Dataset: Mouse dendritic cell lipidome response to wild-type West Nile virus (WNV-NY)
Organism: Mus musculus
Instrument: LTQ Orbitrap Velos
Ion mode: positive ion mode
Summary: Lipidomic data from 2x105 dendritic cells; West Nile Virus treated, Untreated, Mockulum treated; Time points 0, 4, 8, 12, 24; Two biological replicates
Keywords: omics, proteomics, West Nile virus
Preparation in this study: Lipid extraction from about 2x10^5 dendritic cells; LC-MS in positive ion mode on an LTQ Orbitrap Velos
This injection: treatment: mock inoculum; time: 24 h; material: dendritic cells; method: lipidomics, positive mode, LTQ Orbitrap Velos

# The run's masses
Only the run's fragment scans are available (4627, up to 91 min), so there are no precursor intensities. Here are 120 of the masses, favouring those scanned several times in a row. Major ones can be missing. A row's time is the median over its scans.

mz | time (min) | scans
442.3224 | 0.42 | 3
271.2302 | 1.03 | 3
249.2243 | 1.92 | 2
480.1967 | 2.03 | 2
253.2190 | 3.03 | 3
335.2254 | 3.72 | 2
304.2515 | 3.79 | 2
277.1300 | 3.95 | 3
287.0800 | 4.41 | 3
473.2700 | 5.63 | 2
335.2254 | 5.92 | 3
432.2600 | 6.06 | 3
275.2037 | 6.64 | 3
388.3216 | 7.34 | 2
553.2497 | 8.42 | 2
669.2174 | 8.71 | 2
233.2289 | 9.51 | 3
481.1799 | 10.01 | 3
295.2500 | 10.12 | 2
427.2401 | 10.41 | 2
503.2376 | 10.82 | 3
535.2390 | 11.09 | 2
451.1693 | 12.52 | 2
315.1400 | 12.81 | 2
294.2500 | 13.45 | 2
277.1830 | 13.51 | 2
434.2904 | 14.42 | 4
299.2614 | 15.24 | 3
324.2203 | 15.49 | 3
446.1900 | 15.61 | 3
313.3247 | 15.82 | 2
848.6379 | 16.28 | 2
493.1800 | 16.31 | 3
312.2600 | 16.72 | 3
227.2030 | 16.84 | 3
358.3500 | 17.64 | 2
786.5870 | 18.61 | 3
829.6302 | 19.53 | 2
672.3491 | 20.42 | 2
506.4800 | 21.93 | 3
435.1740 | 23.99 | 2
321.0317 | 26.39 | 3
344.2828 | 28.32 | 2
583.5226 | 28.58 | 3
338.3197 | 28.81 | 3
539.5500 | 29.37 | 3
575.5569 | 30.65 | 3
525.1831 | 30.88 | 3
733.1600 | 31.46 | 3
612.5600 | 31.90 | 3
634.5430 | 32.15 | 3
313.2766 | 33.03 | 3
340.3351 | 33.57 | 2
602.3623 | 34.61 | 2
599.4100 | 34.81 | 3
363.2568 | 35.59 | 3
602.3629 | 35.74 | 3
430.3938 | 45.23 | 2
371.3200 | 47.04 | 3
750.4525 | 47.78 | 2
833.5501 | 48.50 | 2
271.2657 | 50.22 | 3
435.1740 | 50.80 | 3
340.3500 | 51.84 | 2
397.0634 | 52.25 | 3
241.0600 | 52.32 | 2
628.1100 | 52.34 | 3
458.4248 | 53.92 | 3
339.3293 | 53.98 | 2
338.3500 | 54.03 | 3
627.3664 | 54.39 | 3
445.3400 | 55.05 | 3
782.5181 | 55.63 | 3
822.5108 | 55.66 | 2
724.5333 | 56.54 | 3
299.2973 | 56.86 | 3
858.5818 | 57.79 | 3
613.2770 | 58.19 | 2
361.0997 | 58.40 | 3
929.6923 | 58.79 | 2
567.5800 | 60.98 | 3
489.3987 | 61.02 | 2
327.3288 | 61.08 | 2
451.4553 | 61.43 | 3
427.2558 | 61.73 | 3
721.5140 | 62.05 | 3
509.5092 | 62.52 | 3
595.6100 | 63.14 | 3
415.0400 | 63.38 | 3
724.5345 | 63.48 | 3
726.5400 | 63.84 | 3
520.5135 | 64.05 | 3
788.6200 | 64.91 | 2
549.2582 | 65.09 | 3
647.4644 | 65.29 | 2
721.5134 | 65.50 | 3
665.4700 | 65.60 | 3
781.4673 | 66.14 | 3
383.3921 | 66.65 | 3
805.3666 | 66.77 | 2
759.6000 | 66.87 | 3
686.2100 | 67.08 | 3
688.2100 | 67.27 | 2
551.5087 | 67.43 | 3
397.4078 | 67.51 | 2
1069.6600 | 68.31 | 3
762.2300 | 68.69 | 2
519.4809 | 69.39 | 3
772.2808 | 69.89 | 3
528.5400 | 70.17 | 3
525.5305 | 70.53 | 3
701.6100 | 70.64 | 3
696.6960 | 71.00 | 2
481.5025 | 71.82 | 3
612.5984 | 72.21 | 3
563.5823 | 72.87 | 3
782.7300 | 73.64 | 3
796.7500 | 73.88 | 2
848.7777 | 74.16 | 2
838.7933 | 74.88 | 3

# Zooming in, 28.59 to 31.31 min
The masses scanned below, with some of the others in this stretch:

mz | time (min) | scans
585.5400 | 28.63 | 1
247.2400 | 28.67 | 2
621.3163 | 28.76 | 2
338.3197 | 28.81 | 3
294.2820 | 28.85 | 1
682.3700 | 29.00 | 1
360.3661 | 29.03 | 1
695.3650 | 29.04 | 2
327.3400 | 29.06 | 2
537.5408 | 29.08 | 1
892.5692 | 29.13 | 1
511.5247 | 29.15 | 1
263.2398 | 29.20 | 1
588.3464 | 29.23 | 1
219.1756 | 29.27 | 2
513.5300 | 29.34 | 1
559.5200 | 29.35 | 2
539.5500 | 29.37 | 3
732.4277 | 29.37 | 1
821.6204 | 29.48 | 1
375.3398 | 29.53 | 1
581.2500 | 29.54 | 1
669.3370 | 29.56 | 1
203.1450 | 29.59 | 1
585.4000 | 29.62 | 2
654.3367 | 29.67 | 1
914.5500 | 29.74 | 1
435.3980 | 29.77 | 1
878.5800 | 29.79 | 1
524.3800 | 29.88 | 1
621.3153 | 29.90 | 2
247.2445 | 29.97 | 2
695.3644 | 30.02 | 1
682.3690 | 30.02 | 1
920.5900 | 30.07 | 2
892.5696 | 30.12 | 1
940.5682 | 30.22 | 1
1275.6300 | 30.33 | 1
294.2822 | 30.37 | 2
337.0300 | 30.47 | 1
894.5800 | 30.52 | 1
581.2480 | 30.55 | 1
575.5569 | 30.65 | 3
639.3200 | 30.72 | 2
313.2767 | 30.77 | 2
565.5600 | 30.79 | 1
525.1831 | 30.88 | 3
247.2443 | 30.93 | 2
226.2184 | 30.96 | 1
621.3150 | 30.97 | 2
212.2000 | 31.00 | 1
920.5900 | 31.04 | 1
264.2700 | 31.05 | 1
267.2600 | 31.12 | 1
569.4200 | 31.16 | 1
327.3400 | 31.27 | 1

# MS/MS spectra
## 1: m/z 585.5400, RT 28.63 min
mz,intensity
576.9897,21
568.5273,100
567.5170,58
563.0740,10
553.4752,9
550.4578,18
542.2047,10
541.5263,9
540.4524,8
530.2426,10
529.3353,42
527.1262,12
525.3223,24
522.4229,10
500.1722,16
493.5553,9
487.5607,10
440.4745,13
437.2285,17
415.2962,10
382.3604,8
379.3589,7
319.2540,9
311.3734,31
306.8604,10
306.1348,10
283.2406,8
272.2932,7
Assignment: Ion formula probably C36H70N2NaO2+. This ion alone may not settle the call.

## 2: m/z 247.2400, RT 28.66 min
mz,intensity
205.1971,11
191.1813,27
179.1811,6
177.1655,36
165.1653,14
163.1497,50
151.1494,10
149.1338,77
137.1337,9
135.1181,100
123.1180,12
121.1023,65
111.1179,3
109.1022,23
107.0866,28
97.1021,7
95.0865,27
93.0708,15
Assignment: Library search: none. Formula candidates: C13H31N2O2+ 0.19. By mass alone: 97.1021 C7H13+.

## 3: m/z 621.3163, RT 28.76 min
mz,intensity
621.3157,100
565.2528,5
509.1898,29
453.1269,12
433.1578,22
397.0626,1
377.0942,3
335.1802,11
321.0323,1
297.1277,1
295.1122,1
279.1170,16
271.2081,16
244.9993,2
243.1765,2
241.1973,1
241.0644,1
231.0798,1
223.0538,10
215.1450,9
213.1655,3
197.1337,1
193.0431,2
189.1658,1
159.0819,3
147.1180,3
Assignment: C33H51O7P2+; most likely C33H50O7P2 as [M+H]+. No structure assigned. (p = 0.96). Class: Benzene and substituted derivatives.
Peak assignments:
  621.3157 = C33H51O7P2+ (precursor)
  565.2528 = C29H43O7P2+ (C4H8 lost)
  509.1898 = C25H35O7P2+ (C8H16 lost)
  453.1269 = C21H27O7P2+ (C12H24 lost)
  433.1578 = C19H31O7P2+ (C14H20 lost)
  397.0626 = C17H19O7P2+
  377.0942 = C15H23O7P2+
  335.1802 = C19H28O3P+
  321.0323 = C11H15O7P2+
  297.1277 = C15H22O4P+
  295.1122 = C15H20O4P+
  279.1170 = C15H20O3P+
  271.2081 = C19H27O+
  244.9993 = C5H11O7P2+
  243.1765 = C17H23O+
  241.1973 = C18H25+
  223.0538 = C11H12O3P+
  215.1450 = C15H19O+
  213.1655 = C16H21+
  159.0819 = C11H11O+
  147.1180 = C11H15+

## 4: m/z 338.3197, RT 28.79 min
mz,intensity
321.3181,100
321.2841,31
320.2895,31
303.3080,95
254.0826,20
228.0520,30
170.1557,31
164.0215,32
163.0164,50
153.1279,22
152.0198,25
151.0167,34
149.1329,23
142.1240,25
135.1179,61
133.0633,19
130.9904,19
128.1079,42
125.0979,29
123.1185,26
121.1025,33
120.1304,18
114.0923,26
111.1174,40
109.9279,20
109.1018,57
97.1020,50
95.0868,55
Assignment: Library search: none. No confident formula. By mass alone: 170.1557 C10H20NO+, 142.1240 C8H16NO+, 135.1179 C10H15+, 128.1079 C7H14NO+, 121.1025 C9H13+, 114.0923 C6H12NO+, 111.1174 C8H15+, 109.1018 C8H13+, 97.1020 C7H13+, 95.0868 C7H11+.

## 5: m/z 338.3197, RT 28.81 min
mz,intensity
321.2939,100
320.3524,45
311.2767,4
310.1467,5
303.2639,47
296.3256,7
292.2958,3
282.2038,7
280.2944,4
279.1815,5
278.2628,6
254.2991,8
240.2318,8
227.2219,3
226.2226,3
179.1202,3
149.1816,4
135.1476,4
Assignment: Ion formula probably C20H40N3O+. (p = 0.59).
Peak assignments:
  321.2939 = C20H37N2O+ (NH3 lost)

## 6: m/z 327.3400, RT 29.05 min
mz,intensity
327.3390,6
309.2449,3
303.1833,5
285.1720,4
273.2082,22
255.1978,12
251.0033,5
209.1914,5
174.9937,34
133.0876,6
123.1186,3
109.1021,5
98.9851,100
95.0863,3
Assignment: Ion formula probably C20H43N2O+. The call may need more than this one scan.

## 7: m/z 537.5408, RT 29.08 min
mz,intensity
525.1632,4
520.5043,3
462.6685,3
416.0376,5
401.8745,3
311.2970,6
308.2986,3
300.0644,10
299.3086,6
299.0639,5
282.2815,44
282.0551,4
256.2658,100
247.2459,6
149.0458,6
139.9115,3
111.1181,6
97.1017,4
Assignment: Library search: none. Formula candidates: C34H69N2O2+ 0.60. Top candidate: [M+H]+ of C34H68N2O2. Under C34H69N2O2+: peaks explained: 311.2970 C20H39O2+, 299.3086 C18H39N2O+, 282.2815 C18H36NO+, 256.2658 C16H34NO+, 111.1181 C8H15+.

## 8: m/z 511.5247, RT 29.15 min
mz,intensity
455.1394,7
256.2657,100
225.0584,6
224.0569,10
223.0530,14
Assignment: The ion at 256.2657 would be the monomer if this is a proton-bound dimer. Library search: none. Formula candidates: C32H67N2O2+ 0.16.

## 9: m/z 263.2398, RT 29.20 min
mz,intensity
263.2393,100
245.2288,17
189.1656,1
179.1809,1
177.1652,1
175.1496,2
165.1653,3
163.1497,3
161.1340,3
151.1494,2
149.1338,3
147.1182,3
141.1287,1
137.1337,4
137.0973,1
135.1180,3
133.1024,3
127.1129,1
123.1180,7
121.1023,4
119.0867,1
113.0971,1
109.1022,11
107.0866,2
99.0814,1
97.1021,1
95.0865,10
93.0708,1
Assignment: The ion is C18H31O+. (p = 1.00). Class: Fatty Acyls.
Peak assignments:
  263.2393 = C18H31O+ (precursor)
  245.2288 = C18H29+ (H2O lost)
  189.1656 = C14H21+ (C4H10O lost)
  179.1809 = C13H23+ (C5H8O lost)
  177.1652 = C13H21+ (C5H10O lost)
  175.1496 = C13H19+ (C5H12O lost)
  165.1653 = C12H21+ (C6H10O lost)
  163.1497 = C12H19+ (C6H12O lost)
  161.1340 = C12H17+ (C6H14O lost)
  151.1494 = C11H19+ (C7H12O lost)
  149.1338 = C11H17+ (C7H14O lost)
  147.1182 = C11H15+ (C7H16O lost)
  141.1287 = C9H17O+ (C9H14 lost)
  137.1337 = C10H17+ (C8H14O lost)
  137.0973 = C9H13O+ (C9H18 lost)
  135.1180 = C10H15+ (C8H16O lost)
  133.1024 = C10H13+ (C8H18O lost)
  127.1129 = C8H15O+ (C10H16 lost)
  123.1180 = C9H15+ (C9H16O lost)
  121.1023 = C9H13+ (C9H18O lost)
  119.0867 = C9H11+ (C9H20O lost)
  113.0971 = C7H13O+ (C11H18 lost)
  109.1022 = C8H13+ (C10H18O lost)
  107.0866 = C8H11+ (C10H20O lost)
  99.0814 = C6H11O+ (C12H20 lost)
  97.1021 = C7H13+ (C11H18O lost)
  95.0865 = C7H11+ (C11H20O lost)
  93.0708 = C7H9+ (C11H22O lost)

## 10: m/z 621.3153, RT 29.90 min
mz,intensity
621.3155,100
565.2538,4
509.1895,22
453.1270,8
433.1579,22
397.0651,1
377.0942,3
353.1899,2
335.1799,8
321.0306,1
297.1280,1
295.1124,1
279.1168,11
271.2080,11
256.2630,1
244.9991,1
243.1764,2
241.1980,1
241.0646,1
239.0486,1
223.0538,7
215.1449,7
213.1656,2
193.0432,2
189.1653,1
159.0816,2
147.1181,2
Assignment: C33H51O7P2+; most likely C33H50O7P2 as [M+H]+. No structure assigned. (p = 0.96). Class: Benzene and substituted derivatives.
Peak assignments:
  621.3155 = C33H51O7P2+ (precursor)
  565.2538 = C29H43O7P2+ (C4H8 lost)
  509.1895 = C25H35O7P2+ (C8H16 lost)
  453.1270 = C21H27O7P2+ (C12H24 lost)
  433.1579 = C19H31O7P2+ (C14H20 lost)
  377.0942 = C15H23O7P2+
  353.1899 = C19H30O4P+
  335.1799 = C19H28O3P+
  297.1280 = C15H22O4P+
  295.1124 = C15H20O4P+
  279.1168 = C15H20O3P+
  271.2080 = C19H27O+
  244.9991 = C5H11O7P2+
  243.1764 = C17H23O+
  241.1980 = C18H25+
  241.0646 = C11H14O4P+
  239.0486 = C11H12O4P+
  223.0538 = C11H12O3P+
  215.1449 = C15H19O+
  213.1656 = C16H21+
  189.1653 = C14H21+
  159.0816 = C11H11O+
  147.1181 = C11H15+

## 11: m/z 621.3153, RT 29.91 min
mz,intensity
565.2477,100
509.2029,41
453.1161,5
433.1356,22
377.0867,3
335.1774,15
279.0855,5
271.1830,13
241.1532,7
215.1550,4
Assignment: The ion is C33H51O7P2+. A better scan would help confirm this.

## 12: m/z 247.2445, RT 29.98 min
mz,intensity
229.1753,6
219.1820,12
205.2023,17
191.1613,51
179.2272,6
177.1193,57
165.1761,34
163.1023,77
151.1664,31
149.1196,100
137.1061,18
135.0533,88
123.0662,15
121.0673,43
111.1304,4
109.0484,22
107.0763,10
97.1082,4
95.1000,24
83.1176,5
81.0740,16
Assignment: The ion is C18H31+. A better scan would help confirm this. Some main peaks are unassigned, so the spectrum may be mixed.

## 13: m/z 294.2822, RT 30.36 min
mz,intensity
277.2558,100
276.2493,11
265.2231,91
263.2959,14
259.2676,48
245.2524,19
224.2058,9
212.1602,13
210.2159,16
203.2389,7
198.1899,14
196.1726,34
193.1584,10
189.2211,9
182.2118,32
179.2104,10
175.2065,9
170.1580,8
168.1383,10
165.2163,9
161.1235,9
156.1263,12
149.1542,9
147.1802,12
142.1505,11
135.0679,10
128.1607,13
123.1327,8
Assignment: Ion formula probably C19H36NO+. Some main peaks are unassigned, so the spectrum may be mixed.

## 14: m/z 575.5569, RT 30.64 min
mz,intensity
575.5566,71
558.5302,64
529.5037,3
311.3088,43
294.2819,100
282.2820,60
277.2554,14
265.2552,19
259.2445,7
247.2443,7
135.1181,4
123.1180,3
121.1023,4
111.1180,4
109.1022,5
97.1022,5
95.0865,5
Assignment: The ion is C37H71N2O2+. (p = 0.97).
Peak assignments:
  575.5566 = C37H71N2O2+ (precursor)
  558.5302 = C37H68NO2+ (NH3 lost)
  311.3088 = C19H39N2O+
  294.2819 = C19H36NO+
  282.2820 = C18H36NO+
  277.2554 = C19H33O+
  265.2552 = C18H33O+
  259.2445 = C19H31+
  247.2443 = C18H31+
  135.1181 = C10H15+
  109.1022 = C8H13+
  97.1022 = C7H13+
  95.0865 = C7H11+

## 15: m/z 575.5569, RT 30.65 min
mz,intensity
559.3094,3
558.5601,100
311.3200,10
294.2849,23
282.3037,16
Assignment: The ion is C37H71N2O2+. A better scan would help confirm this. Some main peaks are unassigned, so the spectrum may be mixed.

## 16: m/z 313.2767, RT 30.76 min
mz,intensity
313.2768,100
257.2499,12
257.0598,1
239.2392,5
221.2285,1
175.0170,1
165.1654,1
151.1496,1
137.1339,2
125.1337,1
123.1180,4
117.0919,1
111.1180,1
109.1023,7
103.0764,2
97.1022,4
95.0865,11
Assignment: The ion is C19H37O3+. (p = 1.00). Class: Glycerolipids.
Peak assignments:
  313.2768 = C19H37O3+ (precursor)
  257.2499 = C16H33O2+ (C3H4O lost)
  239.2392 = C16H31O+ (C3H6O2 lost)
  221.2285 = C16H29+ (C3H8O3 lost)
  165.1654 = C12H21+ (C7H16O3 lost)
  151.1496 = C11H19+ (C8H18O3 lost)
  137.1339 = C10H17+ (C9H20O3 lost)
  125.1337 = C9H17+ (C10H20O3 lost)
  123.1180 = C9H15+ (C10H22O3 lost)
  117.0919 = C6H13O2+ (C13H24O lost)
  111.1180 = C8H15+
  109.1023 = C8H13+
  103.0764 = C5H11O2+
  97.1022 = C7H13+
  95.0865 = C7H11+

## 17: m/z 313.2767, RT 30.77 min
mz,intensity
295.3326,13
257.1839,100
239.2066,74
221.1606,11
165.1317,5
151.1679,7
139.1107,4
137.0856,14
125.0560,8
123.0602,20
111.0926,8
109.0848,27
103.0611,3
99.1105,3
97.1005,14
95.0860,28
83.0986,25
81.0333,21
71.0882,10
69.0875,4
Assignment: Ion formula probably C19H37O3+. Some main peaks are unassigned, so the spectrum may be mixed.

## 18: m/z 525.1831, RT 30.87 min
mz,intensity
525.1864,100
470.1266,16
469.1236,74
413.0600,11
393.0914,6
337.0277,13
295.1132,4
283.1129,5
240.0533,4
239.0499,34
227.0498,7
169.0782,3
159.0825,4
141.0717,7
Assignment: C25H35O8P2+; most likely C25H34O8P2 as [M+H]+. No structure assigned.

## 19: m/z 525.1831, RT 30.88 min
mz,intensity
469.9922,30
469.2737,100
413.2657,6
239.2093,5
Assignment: Ion formula probably C25H35O8P2+. A better scan would help confirm this. Some main peaks are unassigned, so the spectrum may be mixed.

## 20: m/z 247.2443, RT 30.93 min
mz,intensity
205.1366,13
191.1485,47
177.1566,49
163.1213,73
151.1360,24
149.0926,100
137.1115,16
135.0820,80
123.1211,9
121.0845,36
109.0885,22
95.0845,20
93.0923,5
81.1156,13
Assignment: The ion is C18H31+. A better scan would help confirm this. Some main peaks are unassigned, so the spectrum may be mixed.

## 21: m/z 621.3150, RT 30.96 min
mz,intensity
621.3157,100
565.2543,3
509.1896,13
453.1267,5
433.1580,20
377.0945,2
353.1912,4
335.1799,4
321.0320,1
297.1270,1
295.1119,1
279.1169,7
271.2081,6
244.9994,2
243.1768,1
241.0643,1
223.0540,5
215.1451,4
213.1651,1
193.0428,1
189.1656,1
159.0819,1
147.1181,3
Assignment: C33H51O7P2+; most likely C33H50O7P2 as [M+H]+. No structure assigned. (p = 0.95). Class: Benzene and substituted derivatives.
Peak assignments:
  621.3157 = C33H51O7P2+ (precursor)
  565.2543 = C29H43O7P2+ (C4H8 lost)
  509.1896 = C25H35O7P2+ (C8H16 lost)
  453.1267 = C21H27O7P2+ (C12H24 lost)
  433.1580 = C19H31O7P2+ (C14H20 lost)
  377.0945 = C15H23O7P2+
  353.1912 = C19H30O4P+
  335.1799 = C19H28O3P+
  297.1270 = C15H22O4P+
  295.1119 = C15H20O4P+
  279.1169 = C15H20O3P+
  271.2081 = C19H27O+
  244.9994 = C5H11O7P2+
  223.0540 = C11H12O3P+
  215.1451 = C15H19O+
  213.1651 = C16H21+
  189.1656 = C14H21+
  159.0819 = C11H11O+
  147.1181 = C11H15+

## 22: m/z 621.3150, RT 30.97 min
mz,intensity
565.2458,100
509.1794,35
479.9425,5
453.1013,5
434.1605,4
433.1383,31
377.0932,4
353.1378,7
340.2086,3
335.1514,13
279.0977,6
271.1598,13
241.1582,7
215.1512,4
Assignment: The ion is C33H51O7P2+. A better scan would help confirm this.

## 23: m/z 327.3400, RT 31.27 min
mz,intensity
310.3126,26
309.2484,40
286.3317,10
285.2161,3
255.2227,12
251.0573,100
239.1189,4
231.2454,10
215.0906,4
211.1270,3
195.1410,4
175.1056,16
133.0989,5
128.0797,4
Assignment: The ion is C20H43N2O+. A better scan would help confirm this. Some main peaks are unassigned, so the spectrum may be mixed.

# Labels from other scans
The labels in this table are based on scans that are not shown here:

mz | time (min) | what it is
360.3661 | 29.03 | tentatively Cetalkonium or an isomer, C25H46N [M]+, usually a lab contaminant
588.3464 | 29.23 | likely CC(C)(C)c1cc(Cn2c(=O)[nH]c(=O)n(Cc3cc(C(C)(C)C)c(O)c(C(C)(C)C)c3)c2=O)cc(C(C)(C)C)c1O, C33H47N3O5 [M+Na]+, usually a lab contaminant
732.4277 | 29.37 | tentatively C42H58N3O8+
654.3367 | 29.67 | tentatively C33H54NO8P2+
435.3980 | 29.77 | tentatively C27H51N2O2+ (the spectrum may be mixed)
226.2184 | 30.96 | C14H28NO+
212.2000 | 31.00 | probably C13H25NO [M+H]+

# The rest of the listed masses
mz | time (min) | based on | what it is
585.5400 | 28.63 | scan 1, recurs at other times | tentatively C36H70N2NaO2+ (perhaps background, or a peak's tail)
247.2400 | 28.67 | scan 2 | not assigned
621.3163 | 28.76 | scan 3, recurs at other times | probably C33H50O7P2 [M+H]+ (perhaps background, or a peak's tail)
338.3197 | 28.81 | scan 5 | tentatively C20H40N3O+
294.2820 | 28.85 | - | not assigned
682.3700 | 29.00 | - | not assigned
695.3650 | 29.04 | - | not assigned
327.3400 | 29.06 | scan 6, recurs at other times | tentatively C20H43N2O+ (perhaps background, or a peak's tail)
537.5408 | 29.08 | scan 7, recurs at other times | not assigned (perhaps background, or a peak's tail)
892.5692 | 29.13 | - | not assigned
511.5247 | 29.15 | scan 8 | not assigned
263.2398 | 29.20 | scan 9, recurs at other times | C18H31O+ (perhaps background, or a peak's tail)
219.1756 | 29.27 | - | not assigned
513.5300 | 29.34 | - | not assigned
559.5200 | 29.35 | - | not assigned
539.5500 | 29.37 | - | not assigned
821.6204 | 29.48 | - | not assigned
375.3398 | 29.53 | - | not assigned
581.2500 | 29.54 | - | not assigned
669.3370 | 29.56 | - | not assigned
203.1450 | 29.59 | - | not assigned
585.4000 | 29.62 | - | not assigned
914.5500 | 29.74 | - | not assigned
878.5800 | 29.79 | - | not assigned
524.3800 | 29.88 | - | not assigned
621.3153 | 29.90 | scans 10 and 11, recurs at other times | probably C33H50O7P2 [M+H]+ (perhaps background, or a peak's tail)
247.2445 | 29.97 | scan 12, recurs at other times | probably C18H31+ (the spectrum may be mixed) (perhaps background, or a peak's tail)
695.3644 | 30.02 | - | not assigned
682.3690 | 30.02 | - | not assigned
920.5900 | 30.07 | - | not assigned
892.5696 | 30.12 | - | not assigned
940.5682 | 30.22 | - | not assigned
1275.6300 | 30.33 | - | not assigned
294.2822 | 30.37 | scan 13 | tentatively C19H36NO+ (the spectrum may be mixed)
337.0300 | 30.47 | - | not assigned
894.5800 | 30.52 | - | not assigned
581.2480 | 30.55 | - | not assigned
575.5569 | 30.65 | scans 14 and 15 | C37H71N2O2+
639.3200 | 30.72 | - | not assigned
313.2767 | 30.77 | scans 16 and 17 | C19H37O3+
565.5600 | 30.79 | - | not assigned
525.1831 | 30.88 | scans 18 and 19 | probably C25H34O8P2 [M+H]+
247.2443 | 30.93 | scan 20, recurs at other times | probably C18H31+ (the spectrum may be mixed) (perhaps background, or a peak's tail)
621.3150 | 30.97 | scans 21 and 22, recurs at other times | probably C33H50O7P2 [M+H]+ (perhaps background, or a peak's tail)
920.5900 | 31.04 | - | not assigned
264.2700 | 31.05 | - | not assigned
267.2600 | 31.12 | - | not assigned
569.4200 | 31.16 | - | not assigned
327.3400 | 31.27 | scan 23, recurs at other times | probably C20H43N2O+ (the spectrum may be mixed) (perhaps background, or a peak's tail)